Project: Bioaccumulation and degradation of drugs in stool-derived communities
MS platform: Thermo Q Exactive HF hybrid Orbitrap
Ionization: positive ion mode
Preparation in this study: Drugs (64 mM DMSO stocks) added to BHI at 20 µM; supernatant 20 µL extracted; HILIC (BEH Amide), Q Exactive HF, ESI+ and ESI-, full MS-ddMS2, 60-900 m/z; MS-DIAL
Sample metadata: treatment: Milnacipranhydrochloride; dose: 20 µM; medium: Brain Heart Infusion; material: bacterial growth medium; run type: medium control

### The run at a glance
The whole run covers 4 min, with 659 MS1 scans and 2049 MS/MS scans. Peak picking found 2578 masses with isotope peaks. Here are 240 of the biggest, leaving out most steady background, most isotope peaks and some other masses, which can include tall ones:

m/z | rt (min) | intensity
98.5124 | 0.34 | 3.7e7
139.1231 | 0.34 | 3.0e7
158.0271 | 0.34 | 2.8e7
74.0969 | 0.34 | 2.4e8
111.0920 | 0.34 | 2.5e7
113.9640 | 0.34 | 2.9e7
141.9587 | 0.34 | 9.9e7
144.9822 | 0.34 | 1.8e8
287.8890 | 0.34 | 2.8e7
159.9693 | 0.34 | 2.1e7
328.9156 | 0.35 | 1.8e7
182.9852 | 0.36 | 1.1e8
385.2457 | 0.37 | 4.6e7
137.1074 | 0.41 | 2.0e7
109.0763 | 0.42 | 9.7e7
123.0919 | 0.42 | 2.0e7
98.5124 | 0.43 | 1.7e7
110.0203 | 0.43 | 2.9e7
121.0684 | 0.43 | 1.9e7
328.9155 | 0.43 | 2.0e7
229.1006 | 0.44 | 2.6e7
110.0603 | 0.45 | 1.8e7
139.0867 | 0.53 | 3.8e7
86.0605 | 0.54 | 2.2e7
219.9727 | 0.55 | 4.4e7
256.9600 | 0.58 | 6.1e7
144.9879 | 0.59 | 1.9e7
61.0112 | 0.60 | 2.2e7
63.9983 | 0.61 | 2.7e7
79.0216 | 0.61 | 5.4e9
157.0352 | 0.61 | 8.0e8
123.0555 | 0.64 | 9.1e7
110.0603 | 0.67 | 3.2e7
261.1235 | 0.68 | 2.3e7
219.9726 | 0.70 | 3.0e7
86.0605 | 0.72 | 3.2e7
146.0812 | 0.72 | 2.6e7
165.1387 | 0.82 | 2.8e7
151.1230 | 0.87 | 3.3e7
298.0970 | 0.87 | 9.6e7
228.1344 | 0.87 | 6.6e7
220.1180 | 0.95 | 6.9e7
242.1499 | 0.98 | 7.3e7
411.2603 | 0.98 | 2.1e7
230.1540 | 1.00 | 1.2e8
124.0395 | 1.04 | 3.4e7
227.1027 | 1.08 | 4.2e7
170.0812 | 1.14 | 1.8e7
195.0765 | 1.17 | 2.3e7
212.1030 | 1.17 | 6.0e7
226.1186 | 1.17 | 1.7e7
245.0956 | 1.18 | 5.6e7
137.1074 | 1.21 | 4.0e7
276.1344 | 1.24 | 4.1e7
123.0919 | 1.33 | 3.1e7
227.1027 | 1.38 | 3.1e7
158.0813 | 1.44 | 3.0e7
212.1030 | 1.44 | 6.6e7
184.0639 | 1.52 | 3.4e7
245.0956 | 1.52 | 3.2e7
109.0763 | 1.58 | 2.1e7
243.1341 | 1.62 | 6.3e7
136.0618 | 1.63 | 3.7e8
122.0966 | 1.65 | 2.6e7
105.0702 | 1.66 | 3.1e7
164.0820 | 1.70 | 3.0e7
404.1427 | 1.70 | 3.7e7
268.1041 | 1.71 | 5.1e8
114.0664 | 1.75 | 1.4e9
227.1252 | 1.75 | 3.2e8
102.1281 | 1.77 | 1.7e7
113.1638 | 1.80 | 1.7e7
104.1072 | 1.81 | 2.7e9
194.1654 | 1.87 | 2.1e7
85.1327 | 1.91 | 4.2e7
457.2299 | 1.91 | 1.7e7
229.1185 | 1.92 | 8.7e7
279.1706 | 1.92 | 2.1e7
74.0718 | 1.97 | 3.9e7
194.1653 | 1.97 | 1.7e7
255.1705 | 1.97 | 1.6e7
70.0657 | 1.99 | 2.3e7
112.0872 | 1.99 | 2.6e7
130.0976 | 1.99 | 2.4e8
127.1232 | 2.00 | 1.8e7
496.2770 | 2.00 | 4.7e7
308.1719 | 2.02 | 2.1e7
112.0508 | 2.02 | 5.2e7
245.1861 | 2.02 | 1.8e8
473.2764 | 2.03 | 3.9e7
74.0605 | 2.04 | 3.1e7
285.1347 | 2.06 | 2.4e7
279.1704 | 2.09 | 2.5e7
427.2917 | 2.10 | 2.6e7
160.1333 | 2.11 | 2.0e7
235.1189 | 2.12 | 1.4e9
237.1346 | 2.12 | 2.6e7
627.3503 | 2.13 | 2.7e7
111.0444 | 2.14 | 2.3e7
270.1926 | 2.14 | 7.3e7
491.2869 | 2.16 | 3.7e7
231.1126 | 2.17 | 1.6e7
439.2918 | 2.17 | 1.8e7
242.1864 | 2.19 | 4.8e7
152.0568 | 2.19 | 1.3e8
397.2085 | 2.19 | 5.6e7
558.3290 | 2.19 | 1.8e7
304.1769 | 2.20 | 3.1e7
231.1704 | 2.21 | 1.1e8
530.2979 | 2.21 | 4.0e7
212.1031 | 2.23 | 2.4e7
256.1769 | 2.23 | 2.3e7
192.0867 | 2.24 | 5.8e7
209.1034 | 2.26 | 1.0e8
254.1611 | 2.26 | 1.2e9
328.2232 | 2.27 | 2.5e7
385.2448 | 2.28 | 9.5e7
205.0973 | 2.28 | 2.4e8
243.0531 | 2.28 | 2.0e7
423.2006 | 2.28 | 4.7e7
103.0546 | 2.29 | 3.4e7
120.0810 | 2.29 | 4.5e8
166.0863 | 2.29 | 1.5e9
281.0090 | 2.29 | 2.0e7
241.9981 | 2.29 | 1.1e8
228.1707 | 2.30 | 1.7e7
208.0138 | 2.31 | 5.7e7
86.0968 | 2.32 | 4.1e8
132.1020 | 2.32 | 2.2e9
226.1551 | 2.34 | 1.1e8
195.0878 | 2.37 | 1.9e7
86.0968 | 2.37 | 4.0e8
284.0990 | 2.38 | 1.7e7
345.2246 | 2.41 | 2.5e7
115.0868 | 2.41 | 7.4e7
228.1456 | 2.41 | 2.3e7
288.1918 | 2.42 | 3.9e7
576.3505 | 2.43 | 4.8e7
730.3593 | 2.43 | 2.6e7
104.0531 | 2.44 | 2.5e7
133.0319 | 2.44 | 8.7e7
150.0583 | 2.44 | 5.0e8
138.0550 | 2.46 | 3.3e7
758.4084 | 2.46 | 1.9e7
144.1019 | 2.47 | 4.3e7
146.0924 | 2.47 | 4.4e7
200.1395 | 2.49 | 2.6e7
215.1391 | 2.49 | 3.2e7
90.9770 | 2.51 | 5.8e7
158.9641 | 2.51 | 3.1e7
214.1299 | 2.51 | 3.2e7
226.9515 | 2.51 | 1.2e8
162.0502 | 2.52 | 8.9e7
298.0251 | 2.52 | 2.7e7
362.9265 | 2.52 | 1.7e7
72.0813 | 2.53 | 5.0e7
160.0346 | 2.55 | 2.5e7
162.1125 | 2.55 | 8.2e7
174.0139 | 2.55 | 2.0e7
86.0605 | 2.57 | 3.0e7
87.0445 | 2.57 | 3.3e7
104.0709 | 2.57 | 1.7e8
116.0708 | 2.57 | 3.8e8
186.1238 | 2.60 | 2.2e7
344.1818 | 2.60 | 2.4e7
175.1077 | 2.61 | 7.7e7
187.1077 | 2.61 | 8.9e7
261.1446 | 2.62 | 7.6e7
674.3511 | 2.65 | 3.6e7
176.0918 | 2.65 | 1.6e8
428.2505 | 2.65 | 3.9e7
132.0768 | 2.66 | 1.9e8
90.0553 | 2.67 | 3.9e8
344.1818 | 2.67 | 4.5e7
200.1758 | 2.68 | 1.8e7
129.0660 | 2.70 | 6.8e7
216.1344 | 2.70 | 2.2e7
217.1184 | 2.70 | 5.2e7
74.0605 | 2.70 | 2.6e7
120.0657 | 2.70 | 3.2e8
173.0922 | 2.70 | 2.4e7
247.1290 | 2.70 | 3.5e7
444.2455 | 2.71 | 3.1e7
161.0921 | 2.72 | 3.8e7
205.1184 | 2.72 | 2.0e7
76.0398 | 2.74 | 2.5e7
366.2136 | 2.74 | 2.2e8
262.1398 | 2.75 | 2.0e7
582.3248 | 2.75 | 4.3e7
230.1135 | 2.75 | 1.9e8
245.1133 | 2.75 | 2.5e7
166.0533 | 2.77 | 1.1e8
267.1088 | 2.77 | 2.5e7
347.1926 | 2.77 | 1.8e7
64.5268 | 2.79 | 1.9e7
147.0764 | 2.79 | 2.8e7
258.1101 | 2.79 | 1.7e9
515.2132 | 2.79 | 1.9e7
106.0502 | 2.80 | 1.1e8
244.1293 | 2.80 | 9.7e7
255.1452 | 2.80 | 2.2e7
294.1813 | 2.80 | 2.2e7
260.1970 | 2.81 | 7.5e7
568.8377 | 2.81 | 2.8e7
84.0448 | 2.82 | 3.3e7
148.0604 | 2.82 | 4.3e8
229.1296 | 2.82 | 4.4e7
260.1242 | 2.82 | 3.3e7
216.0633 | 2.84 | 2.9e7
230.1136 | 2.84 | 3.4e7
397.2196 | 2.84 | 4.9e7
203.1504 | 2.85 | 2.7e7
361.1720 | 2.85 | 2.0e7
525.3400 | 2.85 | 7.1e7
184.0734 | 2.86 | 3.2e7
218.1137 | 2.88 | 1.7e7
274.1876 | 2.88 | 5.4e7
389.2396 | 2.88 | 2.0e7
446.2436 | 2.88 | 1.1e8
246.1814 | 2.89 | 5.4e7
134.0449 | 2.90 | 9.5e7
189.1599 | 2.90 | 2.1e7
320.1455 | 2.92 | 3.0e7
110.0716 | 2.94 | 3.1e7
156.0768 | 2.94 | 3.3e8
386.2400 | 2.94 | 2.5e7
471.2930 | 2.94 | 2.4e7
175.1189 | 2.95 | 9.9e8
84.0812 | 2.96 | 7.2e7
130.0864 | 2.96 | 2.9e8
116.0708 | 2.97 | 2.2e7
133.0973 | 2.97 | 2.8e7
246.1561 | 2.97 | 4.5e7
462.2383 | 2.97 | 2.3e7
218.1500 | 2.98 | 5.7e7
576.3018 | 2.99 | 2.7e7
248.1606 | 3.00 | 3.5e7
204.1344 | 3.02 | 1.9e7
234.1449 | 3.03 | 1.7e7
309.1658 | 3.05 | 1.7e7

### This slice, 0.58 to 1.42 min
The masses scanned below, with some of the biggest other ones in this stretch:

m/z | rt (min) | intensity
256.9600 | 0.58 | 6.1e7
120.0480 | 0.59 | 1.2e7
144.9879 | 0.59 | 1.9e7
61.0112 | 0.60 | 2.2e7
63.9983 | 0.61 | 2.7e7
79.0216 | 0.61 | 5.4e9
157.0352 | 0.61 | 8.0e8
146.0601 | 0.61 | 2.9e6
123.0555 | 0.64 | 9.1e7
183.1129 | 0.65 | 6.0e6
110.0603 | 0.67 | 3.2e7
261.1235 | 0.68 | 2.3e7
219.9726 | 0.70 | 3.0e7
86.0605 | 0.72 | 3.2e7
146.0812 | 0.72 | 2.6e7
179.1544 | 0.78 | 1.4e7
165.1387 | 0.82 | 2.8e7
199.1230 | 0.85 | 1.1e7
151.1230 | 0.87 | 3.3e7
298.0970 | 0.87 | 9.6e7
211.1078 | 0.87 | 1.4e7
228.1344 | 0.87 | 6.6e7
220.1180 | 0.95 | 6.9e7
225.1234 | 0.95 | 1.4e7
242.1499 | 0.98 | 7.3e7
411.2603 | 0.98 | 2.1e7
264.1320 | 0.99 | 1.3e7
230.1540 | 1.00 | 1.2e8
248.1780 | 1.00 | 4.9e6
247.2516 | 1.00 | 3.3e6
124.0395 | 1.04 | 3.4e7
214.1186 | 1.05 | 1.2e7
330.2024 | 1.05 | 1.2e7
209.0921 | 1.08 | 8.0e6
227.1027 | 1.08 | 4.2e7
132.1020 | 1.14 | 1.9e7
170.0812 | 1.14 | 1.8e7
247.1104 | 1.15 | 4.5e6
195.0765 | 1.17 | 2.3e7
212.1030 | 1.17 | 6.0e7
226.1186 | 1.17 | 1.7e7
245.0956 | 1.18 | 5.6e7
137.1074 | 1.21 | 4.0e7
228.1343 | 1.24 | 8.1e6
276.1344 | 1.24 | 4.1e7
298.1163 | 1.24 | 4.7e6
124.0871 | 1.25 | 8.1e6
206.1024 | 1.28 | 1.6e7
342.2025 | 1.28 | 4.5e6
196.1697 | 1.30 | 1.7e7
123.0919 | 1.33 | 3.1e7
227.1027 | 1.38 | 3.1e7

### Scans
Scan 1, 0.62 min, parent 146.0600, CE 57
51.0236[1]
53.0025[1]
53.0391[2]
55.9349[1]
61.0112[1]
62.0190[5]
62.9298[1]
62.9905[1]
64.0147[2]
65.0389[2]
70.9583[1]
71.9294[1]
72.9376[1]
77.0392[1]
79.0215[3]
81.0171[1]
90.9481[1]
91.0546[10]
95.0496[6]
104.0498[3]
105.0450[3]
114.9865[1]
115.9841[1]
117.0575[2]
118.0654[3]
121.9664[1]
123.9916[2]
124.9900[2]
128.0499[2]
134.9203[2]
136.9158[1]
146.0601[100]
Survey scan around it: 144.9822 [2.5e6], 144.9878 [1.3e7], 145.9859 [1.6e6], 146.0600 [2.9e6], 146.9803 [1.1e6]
Tentative composition C9H8NO+. This spectrum alone may not be enough to confirm it.

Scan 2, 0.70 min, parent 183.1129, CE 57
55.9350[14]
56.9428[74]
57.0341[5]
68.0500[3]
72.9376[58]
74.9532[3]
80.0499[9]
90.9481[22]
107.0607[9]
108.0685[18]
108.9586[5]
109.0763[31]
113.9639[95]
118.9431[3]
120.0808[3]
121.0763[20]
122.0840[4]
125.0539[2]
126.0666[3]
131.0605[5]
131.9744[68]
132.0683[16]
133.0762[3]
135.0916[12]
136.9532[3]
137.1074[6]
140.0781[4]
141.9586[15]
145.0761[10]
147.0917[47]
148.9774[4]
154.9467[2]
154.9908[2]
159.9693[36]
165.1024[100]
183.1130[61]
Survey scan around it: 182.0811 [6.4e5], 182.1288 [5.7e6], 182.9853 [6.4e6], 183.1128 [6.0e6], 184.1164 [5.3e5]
Ion formula C9H15N2O2+; adduct and structure open. Much of the strong signal is not assigned to this ion. The spectrum may be mixed.

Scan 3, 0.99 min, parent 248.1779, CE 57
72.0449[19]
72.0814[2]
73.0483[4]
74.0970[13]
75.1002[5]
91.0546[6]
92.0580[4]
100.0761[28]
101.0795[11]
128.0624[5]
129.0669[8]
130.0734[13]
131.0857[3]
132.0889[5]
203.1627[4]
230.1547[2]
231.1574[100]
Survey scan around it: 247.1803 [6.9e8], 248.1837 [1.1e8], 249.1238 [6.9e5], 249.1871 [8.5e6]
Fragments with one fitting formula: 100.0761 C5H10NO+, 91.0546 C7H7+, 74.0970 C4H12N+, 72.0449 C3H6NO+. The spectrum may be mixed.

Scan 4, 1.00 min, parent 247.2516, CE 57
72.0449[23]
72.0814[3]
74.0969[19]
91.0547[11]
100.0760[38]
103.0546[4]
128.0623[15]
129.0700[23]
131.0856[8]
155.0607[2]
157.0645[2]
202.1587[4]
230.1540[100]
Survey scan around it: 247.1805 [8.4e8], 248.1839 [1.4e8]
Fragments with one fitting formula: 74.0969 C4H12N+. The spectrum may be mixed.

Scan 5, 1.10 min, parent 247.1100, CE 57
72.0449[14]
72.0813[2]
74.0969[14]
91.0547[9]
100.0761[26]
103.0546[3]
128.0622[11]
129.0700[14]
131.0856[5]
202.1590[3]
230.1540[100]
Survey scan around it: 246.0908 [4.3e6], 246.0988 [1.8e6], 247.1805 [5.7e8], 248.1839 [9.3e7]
Fragments with one fitting formula: 129.0700 C10H9+, 100.0761 C5H10NO+, 91.0547 C7H7+, 74.0969 C4H12N+, 72.0449 C3H6NO+. The spectrum may be mixed.

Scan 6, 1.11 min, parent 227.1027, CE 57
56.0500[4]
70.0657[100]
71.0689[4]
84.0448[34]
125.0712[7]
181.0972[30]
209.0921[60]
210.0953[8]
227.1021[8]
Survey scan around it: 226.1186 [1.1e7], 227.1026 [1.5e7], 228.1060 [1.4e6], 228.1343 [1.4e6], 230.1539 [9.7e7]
Tentatively Cyclo(Pro-Glu), O=C(O)CCC1NC(=O)C2CCCN2C1=O or a related isomer (C10H14N2O4, [M+H]+). Class: Carboxylic acids and derivatives.
Fragment ions: m/z 56.0500 C3H6N+; m/z 70.0657 C4H8N+; m/z 84.0448 C4H6NO+; m/z 125.0712 C6H9N2O+; m/z 181.0972 C9H13N2O2+ (CH2O2 lost); m/z 209.0921 C10H13N2O3+ (H2O lost); m/z 227.1021 C10H15N2O4+ (precursor)

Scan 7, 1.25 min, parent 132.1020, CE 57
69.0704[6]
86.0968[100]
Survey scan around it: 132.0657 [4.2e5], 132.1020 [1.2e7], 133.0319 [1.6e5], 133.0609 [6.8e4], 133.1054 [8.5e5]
Ion formula C6H14NO2+; adduct and structure open. Class: Carboxylic acids and derivatives.
Fragment ions: m/z 69.0704 C5H9+ (CH5NO2 lost); m/z 86.0968 C5H12N+ (CH2O2 lost)

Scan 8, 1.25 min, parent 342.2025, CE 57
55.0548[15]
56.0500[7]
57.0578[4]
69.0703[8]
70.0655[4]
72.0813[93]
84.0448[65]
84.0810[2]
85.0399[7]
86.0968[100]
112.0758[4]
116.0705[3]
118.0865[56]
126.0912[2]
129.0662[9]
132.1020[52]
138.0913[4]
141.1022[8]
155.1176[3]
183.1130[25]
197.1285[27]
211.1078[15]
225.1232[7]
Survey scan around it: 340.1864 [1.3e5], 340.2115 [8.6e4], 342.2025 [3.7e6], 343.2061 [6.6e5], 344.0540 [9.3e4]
Ion formula C16H28N3O5+; adduct and structure open. Class: Polypeptides.
Fragment ions: m/z 55.0548 C4H7+; m/z 56.0500 C3H6N+; m/z 69.0703 C5H9+; m/z 72.0813 C4H10N+; m/z 84.0448 C4H6NO+; m/z 85.0399 C3H5N2O+; m/z 86.0968 C5H12N+; m/z 112.0758 C6H10NO+; m/z 118.0865 C5H12NO2+; m/z 129.0662 C5H9N2O2+; m/z 132.1020 C6H14NO2+; m/z 141.1022 C7H13N2O+; m/z 183.1130 C9H15N2O2+; m/z 197.1285 C10H17N2O2+; m/z 211.1078 C10H15N2O3+; m/z 225.1232 C11H17N2O3+
Ranked candidates: Glu-Ile-Val, CCC(C)C(NC(=O)C(N)CCC(=O)O)C(=O)NC(C(=O)O)C(C)C as [M+H-H2O]+: 0.11; CCC(C)C(NC(=O)C1CCC(=O)N1)C(=O)NC(C(=O)O)C(C)C as [M+H]+ (in silico): 0.09; other: 0.80

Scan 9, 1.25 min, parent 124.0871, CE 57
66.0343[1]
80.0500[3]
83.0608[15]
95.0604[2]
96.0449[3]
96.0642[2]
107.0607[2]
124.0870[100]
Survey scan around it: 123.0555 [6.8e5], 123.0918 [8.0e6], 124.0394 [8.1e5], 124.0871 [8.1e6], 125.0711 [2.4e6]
Ion formula C6H10N3+; adduct and structure open. Class: Diazines.
Fragment ions: m/z 66.0343 C4H4N+ (C2H6N2 lost); m/z 80.0500 C5H6N+ (CH4N2 lost); m/z 83.0608 C4H7N2+ (C2H3N lost); m/z 95.0604 C5H7N2+ (CH3N lost); m/z 107.0607 C6H7N2+ (NH3 lost); m/z 124.0870 C6H10N3+ (precursor)

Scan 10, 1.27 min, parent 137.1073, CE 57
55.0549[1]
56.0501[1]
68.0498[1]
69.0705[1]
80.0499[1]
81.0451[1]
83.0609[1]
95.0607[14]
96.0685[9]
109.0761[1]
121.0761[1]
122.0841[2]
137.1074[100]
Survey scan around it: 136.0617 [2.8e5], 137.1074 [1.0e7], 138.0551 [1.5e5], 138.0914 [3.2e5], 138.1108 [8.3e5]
Ion formula C8H13N2+; adduct and structure open.
Fragment ions: m/z 55.0549 C4H7+ (C4H6N2 lost); m/z 56.0501 C3H6N+ (C5H7N lost); m/z 68.0498 C4H6N+ (C4H7N lost); m/z 69.0705 C5H9+ (C3H4N2 lost); m/z 80.0499 C5H6N+ (C3H7N lost); m/z 81.0451 C4H5N2+ (C4H8 lost); m/z 83.0609 C4H7N2+ (C4H6 lost); m/z 95.0607 C5H7N2+ (C3H6 lost); m/z 109.0761 C6H9N2+ (C2H4 lost); m/z 121.0761 C7H9N2+ (CH4 lost); m/z 122.0841 C7H10N2+•; m/z 137.1074 C8H13N2+ (precursor)
Ranked candidates for C8H13N2 [M]+: 1-methyl-5,6,7,8-tetrahydroimidazo[1,2-a]pyridin-1-ium, C[n+]1ccn2c1CCCC2: 0.23; other: 0.77

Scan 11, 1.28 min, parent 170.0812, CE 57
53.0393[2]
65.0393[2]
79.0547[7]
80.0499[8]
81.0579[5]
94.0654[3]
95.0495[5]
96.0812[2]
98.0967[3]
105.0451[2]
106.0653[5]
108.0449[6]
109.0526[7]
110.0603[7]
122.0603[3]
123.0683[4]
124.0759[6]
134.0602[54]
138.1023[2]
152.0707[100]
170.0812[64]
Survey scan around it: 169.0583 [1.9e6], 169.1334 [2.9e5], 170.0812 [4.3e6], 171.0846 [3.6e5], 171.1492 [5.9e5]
Likely formula C8H11NO3 ([M+H]+, ion C8H12NO3+). Class: Pyridines and derivatives.
Fragment ions: m/z 79.0547 C6H7+ (C2H5NO3 lost); m/z 80.0499 C5H6N+ (C3H6O3 lost); m/z 95.0495 C6H7O+ (C2H5NO2 lost); m/z 106.0653 C7H8N+ (CH2O2 + H2O lost); m/z 108.0449 C6H6NO+ (C2H6O2 lost); m/z 110.0603 C6H8NO+ (C2H4O2 lost); m/z 124.0759 C7H10NO+ (CH2O2 lost); m/z 134.0602 C8H8NO+ (2 H2O lost); m/z 152.0707 C8H10NO2+ (H2O lost); m/z 170.0812 C8H12NO3+ (precursor)
Ranked candidates for C8H11NO3 [M+H]+: pyridoxine, Cc1ncc(CO)c(CO)c1O: 0.37; other: 0.63

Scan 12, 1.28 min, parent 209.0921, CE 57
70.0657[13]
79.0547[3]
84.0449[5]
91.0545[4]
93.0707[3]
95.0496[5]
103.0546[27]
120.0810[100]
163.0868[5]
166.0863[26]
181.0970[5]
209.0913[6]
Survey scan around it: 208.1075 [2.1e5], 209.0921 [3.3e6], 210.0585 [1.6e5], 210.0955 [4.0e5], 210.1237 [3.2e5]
Appears at about the same time as scan 6, and together they fit one molecule, C10H14N2O4, as [M+H]+ there and [M+H-H2O]+ here. The ion is then C10H13N2O3+.
Fragment ions: m/z 70.0657 C4H8N+; m/z 84.0449 C4H6NO+; m/z 91.0545 C7H7+; m/z 95.0496 C6H7O+; m/z 103.0546 C8H7+; m/z 120.0810 C8H10N+ (C2H3NO3 lost); m/z 163.0868 C9H11N2O+ (CH2O2 lost); m/z 166.0863 C9H12NO2+ (HNCO lost); m/z 181.0970 C9H13N2O2+ (CO lost); m/z 209.0913 C10H13N2O3+ (precursor)

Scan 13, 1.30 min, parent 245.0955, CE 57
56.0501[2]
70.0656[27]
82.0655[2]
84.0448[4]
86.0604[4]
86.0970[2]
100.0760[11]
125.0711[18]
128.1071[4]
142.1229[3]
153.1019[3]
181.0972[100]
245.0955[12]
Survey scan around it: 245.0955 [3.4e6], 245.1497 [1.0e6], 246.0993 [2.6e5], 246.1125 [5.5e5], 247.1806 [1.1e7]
Ion formula C10H17N2O3S+; adduct and structure open.
Fragment ions: m/z 70.0656 C4H8N+; m/z 100.0760 C5H10NO+; m/z 125.0711 C6H9N2O+; m/z 181.0972 C9H13N2O2+ (CH4OS lost); m/z 245.0955 C10H17N2O3S+ (precursor)

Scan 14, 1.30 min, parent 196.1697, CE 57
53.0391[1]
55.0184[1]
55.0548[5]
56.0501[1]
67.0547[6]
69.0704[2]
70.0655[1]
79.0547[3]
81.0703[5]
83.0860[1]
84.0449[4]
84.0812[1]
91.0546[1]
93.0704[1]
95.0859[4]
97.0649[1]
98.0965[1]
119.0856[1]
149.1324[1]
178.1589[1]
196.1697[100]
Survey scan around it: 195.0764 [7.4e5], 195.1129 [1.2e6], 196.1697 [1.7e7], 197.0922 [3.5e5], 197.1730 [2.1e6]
Likely formula C12H21NO ([M+H]+, ion C12H22NO+).
Fragment ions: m/z 53.0391 C4H5+; m/z 55.0184 C3H3O+; m/z 55.0548 C4H7+; m/z 56.0501 C3H6N+; m/z 67.0547 C5H7+; m/z 69.0704 C5H9+; m/z 70.0655 C4H8N+; m/z 79.0547 C6H7+; m/z 81.0703 C6H9+; m/z 83.0860 C6H11+; m/z 84.0449 C4H6NO+; m/z 84.0812 C5H10N+; m/z 91.0546 C7H7+; m/z 93.0704 C7H9+; m/z 95.0859 C7H11+; m/z 97.0649 C6H9O+ (C6H13N lost); m/z 98.0965 C6H12N+ (C6H10O lost); m/z 119.0856 C9H11+; m/z 149.1324 C11H17+ (CH5NO lost); m/z 178.1589 C12H20N+ (H2O lost); m/z 196.1697 C12H22NO+ (precursor)
Ranked candidates for C12H21NO [M+H]+: 5-[(E)-oct-1-enyl]pyrrolidin-2-one, CCCCCCC=CC1CCC(=O)N1: 0.16; other: 0.84

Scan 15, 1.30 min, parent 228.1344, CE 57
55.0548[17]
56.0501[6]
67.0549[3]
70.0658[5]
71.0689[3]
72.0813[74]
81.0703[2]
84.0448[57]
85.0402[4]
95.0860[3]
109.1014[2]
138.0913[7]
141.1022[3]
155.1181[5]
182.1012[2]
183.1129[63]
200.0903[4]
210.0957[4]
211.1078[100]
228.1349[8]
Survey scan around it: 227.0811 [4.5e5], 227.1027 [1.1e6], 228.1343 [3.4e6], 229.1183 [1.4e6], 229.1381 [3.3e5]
Likely formula C10H17N3O3 ([M+H]+, ion C10H18N3O3+). Class: Carboxylic acids and derivatives.
Fragment ions: m/z 55.0548 C4H7+; m/z 56.0501 C3H6N+; m/z 70.0658 C4H8N+; m/z 72.0813 C4H10N+; m/z 84.0448 C4H6NO+; m/z 138.0913 C8H12NO+ (C2H6N2O2 lost); m/z 155.1181 C8H15N2O+ (C2H3NO2 lost); m/z 183.1129 C9H15N2O2+ (CH3NO lost); m/z 211.1078 C10H15N2O3+ (NH3 lost); m/z 228.1349 C10H18N3O3+ (precursor)
Ranked candidates for C10H17N3O3 [M+H]+: CC(C)C1NC(=O)C(CCC(N)=O)NC1=O (in silico): 0.19; other: 0.81

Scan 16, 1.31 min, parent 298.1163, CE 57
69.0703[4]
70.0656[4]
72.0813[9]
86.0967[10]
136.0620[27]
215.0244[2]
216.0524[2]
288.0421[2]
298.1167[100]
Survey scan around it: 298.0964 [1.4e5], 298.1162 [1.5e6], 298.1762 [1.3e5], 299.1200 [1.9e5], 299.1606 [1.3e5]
Ion formula C14H17N3NaO3+; adduct and structure open. Class: Carboxylic acids and derivatives. This ion alone may not settle the call.
Fragment ions: m/z 69.0703 C5H9+; m/z 70.0656 C4H8N+; m/z 72.0813 C4H10N+; m/z 86.0967 C5H12N+; m/z 298.1167 C14H17N3NaO3+ (precursor)

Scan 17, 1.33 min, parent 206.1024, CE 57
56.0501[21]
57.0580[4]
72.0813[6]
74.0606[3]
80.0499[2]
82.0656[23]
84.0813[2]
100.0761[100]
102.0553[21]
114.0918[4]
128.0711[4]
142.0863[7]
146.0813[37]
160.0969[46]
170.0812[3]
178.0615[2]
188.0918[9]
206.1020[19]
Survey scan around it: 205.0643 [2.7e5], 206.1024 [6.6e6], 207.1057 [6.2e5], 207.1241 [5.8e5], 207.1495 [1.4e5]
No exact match. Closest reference: a known compound, CC(=O)OC(C)C(NC(C)C(O)O)C(=O)O ([M+H]+ 236.1129), shifted by -30.0106 (-CH2O). 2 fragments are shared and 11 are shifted. Likely C8H15NO5, observed as [M+H]+. The link is tentative.
Fragment ions: m/z 56.0501 C3H6N+; m/z 74.0606 C3H8NO+; m/z 82.0656 C5H8N+; m/z 84.0813 C5H10N+; m/z 100.0761 C5H10NO+; m/z 102.0553 C4H8NO2+; m/z 128.0711 C6H10NO2+ (C2H6O3 lost); m/z 142.0863 C7H12NO2+ (CH2O2 + H2O lost); m/z 146.0813 C6H12NO3+ (C2H4O2 lost); m/z 160.0969 C7H14NO3+ (CH2O2 lost); m/z 188.0918 C8H14NO4+ (H2O lost); m/z 206.1020 C8H16NO5+ (precursor)

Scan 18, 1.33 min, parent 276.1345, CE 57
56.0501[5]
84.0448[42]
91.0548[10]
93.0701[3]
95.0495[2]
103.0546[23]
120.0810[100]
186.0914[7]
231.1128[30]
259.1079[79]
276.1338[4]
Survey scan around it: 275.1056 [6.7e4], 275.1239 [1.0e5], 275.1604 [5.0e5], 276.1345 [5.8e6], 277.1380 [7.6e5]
Ion formula C14H18N3O3+; adduct and structure open. Class: Carboxylic acids and derivatives.
Fragment ions: m/z 56.0501 C3H6N+; m/z 84.0448 C4H6NO+; m/z 91.0548 C7H7+; m/z 103.0546 C8H7+; m/z 120.0810 C8H10N+; m/z 186.0914 C12H12NO+ (C2H6N2O2 lost); m/z 231.1128 C13H15N2O2+ (CH3NO lost); m/z 259.1079 C14H15N2O3+ (NH3 lost); m/z 276.1338 C14H18N3O3+ (precursor)

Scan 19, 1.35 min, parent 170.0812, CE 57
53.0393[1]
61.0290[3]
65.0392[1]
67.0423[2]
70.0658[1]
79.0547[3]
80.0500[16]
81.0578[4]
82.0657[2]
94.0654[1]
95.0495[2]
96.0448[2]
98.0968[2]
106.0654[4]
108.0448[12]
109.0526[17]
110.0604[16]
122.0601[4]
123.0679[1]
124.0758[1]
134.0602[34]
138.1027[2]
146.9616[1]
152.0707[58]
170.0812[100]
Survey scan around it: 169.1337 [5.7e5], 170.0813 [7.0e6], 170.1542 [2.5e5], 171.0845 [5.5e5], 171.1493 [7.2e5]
Level 3: related to the [M+H]+ ion of Ginkgotoxin, COCc1c(CO)cnc(C)c1O, with -CH2 (-14.0157 Da). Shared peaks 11, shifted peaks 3. Likely C8H11NO3, observed as [M+H]+. Most simply one CH2 fewer (demethylated form or lower homolog), position undetermined. The scaffold is a hypothesis.
Fragment ions: m/z 53.0393 C4H5+; m/z 65.0392 C5H5+; m/z 79.0547 C6H7+ (C2H5NO3 lost); m/z 80.0500 C5H6N+ (C3H6O3 lost); m/z 82.0657 C5H8N+ (C3H4O3 lost); m/z 94.0654 C6H8N+ (C2H4O3 lost); m/z 95.0495 C6H7O+ (C2H5NO2 lost); m/z 96.0448 C5H6NO+ (C3H6O2 lost); m/z 106.0654 C7H8N+ (CH2O2 + H2O lost); m/z 109.0526 C6H7NO+•; m/z 110.0604 C6H8NO+ (C2H4O2 lost); m/z 124.0758 C7H10NO+ (CH2O2 lost); m/z 134.0602 C8H8NO+ (2 H2O lost); m/z 152.0707 C8H10NO2+ (H2O lost); m/z 170.0812 C8H12NO3+ (precursor)

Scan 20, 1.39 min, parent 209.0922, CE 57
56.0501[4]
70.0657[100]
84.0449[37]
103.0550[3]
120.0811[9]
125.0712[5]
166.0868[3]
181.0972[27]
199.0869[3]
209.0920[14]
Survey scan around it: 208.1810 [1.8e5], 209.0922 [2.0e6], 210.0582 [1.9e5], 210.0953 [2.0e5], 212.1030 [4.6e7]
This mass peaks at the same time as that of scan 6, and together they fit one molecule, C10H14N2O4, as [M+H]+ there and [M+H-H2O]+ here. So this ion is probably C10H13N2O3+.
Fragment ions: m/z 70.0657 C4H8N+; m/z 84.0449 C4H6NO+; m/z 120.0811 C8H10N+ (C2H3NO3 lost); m/z 125.0712 C6H9N2O+ (C4H4O2 lost); m/z 181.0972 C9H13N2O2+ (CO lost); m/z 209.0920 C10H13N2O3+ (precursor)

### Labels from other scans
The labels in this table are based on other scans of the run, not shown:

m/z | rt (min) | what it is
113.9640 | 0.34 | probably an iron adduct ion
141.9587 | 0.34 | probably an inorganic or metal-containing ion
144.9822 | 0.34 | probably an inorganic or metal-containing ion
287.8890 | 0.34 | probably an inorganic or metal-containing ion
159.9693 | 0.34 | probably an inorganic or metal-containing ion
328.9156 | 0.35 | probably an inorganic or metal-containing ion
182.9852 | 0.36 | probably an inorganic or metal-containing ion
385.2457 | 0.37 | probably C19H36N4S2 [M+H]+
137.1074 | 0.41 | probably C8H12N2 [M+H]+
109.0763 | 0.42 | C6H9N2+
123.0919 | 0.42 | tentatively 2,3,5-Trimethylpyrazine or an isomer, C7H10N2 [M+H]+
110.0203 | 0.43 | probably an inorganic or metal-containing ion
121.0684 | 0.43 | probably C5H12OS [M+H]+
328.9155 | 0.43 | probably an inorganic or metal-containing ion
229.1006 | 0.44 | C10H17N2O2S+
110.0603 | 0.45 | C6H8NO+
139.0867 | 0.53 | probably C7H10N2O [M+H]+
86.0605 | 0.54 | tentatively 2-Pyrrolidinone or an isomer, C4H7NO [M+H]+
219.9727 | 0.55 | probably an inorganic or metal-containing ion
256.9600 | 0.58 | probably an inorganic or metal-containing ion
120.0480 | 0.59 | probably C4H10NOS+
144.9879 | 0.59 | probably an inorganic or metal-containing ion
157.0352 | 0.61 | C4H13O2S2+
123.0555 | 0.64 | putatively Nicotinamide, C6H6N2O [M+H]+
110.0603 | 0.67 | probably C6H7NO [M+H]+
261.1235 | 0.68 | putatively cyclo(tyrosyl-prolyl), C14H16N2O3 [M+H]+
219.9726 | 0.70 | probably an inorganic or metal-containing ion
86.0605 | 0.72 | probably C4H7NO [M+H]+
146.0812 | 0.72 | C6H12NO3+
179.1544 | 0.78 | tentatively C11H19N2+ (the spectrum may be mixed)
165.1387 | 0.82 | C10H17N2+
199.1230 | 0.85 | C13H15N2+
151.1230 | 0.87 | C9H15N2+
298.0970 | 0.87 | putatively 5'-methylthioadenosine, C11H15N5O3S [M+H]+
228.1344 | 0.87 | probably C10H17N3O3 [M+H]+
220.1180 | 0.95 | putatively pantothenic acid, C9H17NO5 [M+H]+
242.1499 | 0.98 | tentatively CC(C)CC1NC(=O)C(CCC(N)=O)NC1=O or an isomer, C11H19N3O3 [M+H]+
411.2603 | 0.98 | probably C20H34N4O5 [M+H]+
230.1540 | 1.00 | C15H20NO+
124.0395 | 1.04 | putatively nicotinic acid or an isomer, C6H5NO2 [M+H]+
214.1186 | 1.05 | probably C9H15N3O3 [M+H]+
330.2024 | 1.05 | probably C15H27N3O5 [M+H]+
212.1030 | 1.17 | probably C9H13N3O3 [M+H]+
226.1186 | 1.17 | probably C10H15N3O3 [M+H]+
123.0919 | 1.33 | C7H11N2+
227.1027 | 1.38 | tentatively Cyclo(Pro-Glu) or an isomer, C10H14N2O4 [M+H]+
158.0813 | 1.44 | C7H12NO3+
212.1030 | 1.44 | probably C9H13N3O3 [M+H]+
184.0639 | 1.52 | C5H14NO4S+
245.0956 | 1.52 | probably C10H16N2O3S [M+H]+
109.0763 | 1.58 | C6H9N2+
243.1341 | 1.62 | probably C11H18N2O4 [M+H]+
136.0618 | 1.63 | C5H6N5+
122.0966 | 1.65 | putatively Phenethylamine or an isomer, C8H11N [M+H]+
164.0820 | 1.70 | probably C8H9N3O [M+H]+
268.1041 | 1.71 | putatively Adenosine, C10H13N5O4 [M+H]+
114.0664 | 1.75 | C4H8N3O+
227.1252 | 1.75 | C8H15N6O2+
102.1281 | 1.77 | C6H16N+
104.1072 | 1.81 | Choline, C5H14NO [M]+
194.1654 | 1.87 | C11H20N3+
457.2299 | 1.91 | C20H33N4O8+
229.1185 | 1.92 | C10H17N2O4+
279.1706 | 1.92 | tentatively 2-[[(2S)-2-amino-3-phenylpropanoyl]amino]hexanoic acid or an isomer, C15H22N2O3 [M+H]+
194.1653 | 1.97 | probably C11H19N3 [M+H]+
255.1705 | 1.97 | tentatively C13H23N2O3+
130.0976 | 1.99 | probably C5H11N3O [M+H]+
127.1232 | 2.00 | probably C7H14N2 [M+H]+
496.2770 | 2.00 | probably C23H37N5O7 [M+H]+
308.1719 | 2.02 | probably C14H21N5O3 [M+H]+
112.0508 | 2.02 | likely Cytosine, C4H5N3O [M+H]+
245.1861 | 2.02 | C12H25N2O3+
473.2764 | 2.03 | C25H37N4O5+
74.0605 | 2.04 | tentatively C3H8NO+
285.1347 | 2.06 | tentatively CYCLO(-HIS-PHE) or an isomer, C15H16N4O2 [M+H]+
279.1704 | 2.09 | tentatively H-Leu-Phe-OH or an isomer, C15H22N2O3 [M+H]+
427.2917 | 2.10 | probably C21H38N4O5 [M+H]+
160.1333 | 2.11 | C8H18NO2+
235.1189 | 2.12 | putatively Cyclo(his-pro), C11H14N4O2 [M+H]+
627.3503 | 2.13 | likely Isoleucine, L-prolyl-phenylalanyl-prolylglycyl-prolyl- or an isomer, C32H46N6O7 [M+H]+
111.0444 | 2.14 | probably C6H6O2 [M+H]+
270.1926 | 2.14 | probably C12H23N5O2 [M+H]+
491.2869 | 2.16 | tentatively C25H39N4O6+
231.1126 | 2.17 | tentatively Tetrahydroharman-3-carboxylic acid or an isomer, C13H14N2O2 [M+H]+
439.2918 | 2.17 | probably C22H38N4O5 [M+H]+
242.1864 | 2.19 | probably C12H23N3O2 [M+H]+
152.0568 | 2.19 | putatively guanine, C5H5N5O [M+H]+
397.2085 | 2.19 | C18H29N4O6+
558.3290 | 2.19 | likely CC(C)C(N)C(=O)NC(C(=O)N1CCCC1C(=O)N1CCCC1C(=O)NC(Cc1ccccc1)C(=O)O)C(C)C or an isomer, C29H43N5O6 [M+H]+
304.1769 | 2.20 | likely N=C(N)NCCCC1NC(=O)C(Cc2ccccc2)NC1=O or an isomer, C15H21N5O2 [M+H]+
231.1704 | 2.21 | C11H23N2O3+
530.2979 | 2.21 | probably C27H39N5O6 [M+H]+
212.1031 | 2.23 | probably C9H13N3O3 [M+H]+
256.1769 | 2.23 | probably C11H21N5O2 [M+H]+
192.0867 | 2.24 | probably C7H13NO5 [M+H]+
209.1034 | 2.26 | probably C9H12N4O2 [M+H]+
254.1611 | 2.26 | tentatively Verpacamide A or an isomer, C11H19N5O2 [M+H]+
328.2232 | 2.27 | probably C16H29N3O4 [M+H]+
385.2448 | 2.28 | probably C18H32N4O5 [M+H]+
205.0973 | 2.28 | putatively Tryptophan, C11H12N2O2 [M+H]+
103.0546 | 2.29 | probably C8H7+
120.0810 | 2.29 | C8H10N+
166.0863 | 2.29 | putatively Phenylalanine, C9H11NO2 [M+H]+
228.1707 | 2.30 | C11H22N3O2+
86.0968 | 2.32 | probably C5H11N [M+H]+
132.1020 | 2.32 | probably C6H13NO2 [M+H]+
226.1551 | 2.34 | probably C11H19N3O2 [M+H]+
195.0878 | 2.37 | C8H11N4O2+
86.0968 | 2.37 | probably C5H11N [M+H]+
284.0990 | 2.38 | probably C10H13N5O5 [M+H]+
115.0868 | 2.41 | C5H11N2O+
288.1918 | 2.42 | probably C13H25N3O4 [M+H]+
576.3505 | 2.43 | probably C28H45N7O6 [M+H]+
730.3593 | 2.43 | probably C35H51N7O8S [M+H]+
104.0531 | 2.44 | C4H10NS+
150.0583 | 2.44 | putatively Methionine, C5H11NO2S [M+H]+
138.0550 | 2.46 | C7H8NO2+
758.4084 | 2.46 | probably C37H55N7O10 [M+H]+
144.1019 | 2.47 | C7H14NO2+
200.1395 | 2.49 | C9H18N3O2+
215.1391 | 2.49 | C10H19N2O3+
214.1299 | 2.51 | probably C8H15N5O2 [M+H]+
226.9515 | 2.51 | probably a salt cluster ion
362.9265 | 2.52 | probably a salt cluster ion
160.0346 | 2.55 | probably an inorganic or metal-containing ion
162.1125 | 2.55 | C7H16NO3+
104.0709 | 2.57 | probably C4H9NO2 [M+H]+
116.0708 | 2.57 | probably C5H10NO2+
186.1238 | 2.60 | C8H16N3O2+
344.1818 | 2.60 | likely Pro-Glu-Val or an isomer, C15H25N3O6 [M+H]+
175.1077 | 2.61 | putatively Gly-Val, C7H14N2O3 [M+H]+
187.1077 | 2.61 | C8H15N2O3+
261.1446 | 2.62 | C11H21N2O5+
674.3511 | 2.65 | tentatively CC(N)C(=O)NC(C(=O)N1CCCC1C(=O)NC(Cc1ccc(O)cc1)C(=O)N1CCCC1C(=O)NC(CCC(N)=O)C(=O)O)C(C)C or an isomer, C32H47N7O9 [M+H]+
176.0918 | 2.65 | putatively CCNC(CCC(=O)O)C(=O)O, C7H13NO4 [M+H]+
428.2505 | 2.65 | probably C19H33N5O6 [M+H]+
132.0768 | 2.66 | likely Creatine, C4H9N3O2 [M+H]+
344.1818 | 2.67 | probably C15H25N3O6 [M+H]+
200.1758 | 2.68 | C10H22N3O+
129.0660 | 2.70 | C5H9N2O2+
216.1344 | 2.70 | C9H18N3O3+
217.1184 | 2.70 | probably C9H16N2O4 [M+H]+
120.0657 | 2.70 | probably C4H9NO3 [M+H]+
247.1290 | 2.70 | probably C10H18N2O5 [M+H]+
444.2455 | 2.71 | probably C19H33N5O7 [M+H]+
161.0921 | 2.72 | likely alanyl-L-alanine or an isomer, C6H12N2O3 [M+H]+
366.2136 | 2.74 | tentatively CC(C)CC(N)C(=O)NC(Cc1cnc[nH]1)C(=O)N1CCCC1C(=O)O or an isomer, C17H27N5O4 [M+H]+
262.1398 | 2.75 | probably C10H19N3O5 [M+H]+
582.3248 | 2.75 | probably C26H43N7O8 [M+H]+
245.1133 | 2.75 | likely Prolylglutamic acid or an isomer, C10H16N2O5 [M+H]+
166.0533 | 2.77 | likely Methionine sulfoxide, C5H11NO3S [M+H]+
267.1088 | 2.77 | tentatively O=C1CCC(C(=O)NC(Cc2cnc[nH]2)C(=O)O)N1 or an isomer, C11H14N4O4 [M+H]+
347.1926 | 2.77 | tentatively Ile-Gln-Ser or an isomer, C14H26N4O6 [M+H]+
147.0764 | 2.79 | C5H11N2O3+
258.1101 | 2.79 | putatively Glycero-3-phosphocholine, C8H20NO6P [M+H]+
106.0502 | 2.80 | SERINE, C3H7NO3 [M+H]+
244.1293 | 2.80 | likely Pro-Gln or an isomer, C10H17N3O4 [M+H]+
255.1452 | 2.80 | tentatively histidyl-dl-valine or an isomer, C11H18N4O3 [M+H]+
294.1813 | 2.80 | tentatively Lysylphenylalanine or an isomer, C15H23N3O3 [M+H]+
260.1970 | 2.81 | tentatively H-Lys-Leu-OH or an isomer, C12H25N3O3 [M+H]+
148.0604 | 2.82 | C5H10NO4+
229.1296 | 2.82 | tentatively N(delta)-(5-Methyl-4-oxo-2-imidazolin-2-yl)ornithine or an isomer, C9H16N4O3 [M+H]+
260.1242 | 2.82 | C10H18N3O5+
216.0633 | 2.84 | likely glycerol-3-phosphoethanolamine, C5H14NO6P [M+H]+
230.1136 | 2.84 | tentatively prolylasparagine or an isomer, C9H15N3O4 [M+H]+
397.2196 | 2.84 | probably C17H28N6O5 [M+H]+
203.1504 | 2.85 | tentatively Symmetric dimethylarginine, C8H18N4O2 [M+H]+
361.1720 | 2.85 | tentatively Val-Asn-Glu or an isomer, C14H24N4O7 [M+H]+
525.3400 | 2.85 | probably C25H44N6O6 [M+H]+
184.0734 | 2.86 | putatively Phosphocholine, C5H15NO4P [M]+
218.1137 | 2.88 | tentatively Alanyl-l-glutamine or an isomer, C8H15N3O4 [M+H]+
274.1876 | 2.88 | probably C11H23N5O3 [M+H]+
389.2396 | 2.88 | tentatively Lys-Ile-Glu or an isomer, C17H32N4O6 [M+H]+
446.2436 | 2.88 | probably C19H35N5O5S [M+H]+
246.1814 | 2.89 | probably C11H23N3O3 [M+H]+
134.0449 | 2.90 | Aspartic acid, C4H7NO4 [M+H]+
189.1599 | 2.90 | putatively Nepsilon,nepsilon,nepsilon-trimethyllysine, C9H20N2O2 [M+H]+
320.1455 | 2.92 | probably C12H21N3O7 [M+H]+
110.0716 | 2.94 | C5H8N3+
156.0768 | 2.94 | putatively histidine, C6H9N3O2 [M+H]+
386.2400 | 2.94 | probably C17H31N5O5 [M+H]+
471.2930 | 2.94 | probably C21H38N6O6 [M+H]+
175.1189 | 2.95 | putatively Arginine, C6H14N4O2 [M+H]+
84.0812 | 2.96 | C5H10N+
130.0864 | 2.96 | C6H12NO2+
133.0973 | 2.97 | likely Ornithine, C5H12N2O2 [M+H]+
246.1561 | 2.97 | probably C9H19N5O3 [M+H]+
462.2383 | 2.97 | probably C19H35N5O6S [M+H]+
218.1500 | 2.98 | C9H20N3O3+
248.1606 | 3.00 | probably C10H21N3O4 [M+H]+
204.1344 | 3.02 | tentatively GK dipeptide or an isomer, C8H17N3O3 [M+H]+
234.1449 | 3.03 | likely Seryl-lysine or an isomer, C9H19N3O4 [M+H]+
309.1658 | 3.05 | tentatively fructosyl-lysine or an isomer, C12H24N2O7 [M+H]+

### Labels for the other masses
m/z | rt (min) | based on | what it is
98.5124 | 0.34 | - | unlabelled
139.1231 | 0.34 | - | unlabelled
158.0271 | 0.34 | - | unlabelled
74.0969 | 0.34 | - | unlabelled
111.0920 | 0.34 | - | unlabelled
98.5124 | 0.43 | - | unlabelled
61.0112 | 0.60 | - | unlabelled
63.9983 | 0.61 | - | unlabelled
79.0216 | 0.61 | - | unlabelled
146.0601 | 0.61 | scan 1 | tentatively C9H8NO+
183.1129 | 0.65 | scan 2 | probably C9H15N2O2+ (the spectrum may be mixed)
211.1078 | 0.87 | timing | probably [M+H-NH3]+ of the molecule that gives 228.1344 (C10H17N3O3)
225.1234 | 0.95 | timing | probably [M+H-NH3]+ of the molecule that gives 242.1499 (tentatively CC(C)CC1NC(=O)C(CCC(N)=O)NC1=O or an isomer)
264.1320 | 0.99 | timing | probably [M+Na]+ of the molecule that gives 242.1499 (tentatively CC(C)CC1NC(=O)C(CCC(N)=O)NC1=O or an isomer)
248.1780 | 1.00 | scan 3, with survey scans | probably an isotope peak of 247.1805
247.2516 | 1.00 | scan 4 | unlabelled
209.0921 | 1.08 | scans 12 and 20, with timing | probably [M+H-H2O]+ of the molecule that gives 227.1027 (tentatively Cyclo(Pro-Glu) or an isomer)
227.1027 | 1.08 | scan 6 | tentatively Cyclo(Pro-Glu) or an isomer, C10H14N2O4 [M+H]+
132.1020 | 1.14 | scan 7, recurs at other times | C6H14NO2+ (perhaps background, or a peak's tail)
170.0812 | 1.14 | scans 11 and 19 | probably C8H11NO3 [M+H]+
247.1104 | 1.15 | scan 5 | unlabelled
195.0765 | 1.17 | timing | probably [M+H-NH3]+ of the molecule that gives 212.1030 (C9H13N3O3)
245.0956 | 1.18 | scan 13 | C10H17N2O3S+
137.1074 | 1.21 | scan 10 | C8H13N2+
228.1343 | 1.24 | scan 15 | probably C10H17N3O3 [M+H]+
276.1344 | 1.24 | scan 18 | C14H18N3O3+
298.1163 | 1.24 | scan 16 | probably C14H17N3NaO3+
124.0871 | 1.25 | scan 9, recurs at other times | C6H10N3+ (perhaps background, or a peak's tail)
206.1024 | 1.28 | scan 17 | probably C8H15NO5 [M+H]+
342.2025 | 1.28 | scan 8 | C16H28N3O5+
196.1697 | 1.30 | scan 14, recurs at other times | probably C12H21NO [M+H]+ (perhaps background, or a peak's tail)
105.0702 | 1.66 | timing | probably [M+H-NH3]+ of the molecule that gives 122.0966 (putatively Phenethylamine or an isomer)
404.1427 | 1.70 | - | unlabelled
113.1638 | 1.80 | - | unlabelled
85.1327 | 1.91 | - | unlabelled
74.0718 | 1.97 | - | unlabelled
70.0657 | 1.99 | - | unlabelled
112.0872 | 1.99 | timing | probably [M+H-H2O]+ of the molecule that gives 130.0976 (C5H11N3O)
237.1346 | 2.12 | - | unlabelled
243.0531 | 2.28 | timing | probably [M+K]+ of the molecule that gives 205.0973 (putatively Tryptophan)
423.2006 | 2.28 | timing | probably [M+K]+ of the molecule that gives 385.2448 (C18H32N4O5)
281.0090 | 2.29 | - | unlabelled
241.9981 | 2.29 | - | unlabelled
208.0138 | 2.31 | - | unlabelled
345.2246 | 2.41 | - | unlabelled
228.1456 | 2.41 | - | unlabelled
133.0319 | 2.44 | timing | probably [M+H-NH3]+ of the molecule that gives 150.0583 (putatively Methionine)
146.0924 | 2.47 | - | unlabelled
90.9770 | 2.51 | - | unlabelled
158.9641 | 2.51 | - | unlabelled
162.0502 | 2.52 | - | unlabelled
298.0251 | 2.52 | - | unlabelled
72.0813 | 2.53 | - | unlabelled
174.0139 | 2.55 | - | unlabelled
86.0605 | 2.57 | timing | probably [M+H-H2O]+ of the molecule that gives 104.0709 (C4H9NO2)
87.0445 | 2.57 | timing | probably [M+H-NH3]+ of the molecule that gives 104.0709 (C4H9NO2)
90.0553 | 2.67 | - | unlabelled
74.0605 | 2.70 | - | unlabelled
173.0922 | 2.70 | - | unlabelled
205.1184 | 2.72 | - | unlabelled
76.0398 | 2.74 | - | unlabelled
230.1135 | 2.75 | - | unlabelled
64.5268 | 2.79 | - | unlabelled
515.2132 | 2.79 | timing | probably [2M+H]+ of the molecule that gives 258.1101 (putatively Glycero-3-phosphocholine)
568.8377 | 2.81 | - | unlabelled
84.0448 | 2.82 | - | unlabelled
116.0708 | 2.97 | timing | probably [M+H-NH3]+ of the molecule that gives 133.0973 (likely Ornithine)
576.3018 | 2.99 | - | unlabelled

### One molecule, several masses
- At 0.87 min, 2 masses probably come from one molecule, C10H17N3O3: 228.1344 [M+H]+ and 211.1078 [M+H-NH3]+.
- At 0.98 min, 3 masses probably come from one molecule, tentatively CC(C)CC1NC(=O)C(CCC(N)=O)NC1=O or an isomer (C11H19N3O3): 242.1499 [M+H]+, 264.1320 [M+Na]+ and 225.1234 [M+H-NH3]+.
- At 1.08 min, 2 masses probably come from one molecule, tentatively Cyclo(Pro-Glu) or an isomer (C10H14N2O4): 227.1027 [M+H]+ and 209.0921 [M+H-H2O]+.
- At 1.17 min, 2 masses probably come from one molecule, C9H13N3O3: 212.1030 [M+H]+ and 195.0765 [M+H-NH3]+.
- At 1.65 min, 2 masses probably come from one molecule, putatively Phenethylamine or an isomer (C8H11N): 122.0966 [M+H]+ and 105.0702 [M+H-NH3]+.
- At 1.99 min, 2 masses probably come from one molecule, C5H11N3O: 130.0976 [M+H]+ and 112.0872 [M+H-H2O]+.
- At 2.28 min, 2 masses probably come from one molecule, C18H32N4O5: 385.2448 [M+H]+ and 423.2006 [M+K]+.
- At 2.28 min, 2 masses probably come from one molecule, putatively Tryptophan (C11H12N2O2): 205.0973 [M+H]+ and 243.0531 [M+K]+.
- At 2.44 min, 2 masses probably come from one molecule, putatively Methionine (C5H11NO2S): 150.0583 [M+H]+ and 133.0319 [M+H-NH3]+.
- At 2.57 min, 3 masses probably come from one molecule, C4H9NO2: 104.0709 [M+H]+, 86.0605 [M+H-H2O]+ and 87.0445 [M+H-NH3]+.
- At 2.79 min, 2 masses probably come from one molecule, putatively Glycero-3-phosphocholine (C8H20NO6P): 258.1101 [M+H]+ and 515.2132 [2M+H]+.
- At 2.97 min, 2 masses probably come from one molecule, likely Ornithine (C5H12N2O2): 133.0973 [M+H]+ and 116.0708 [M+H-NH3]+.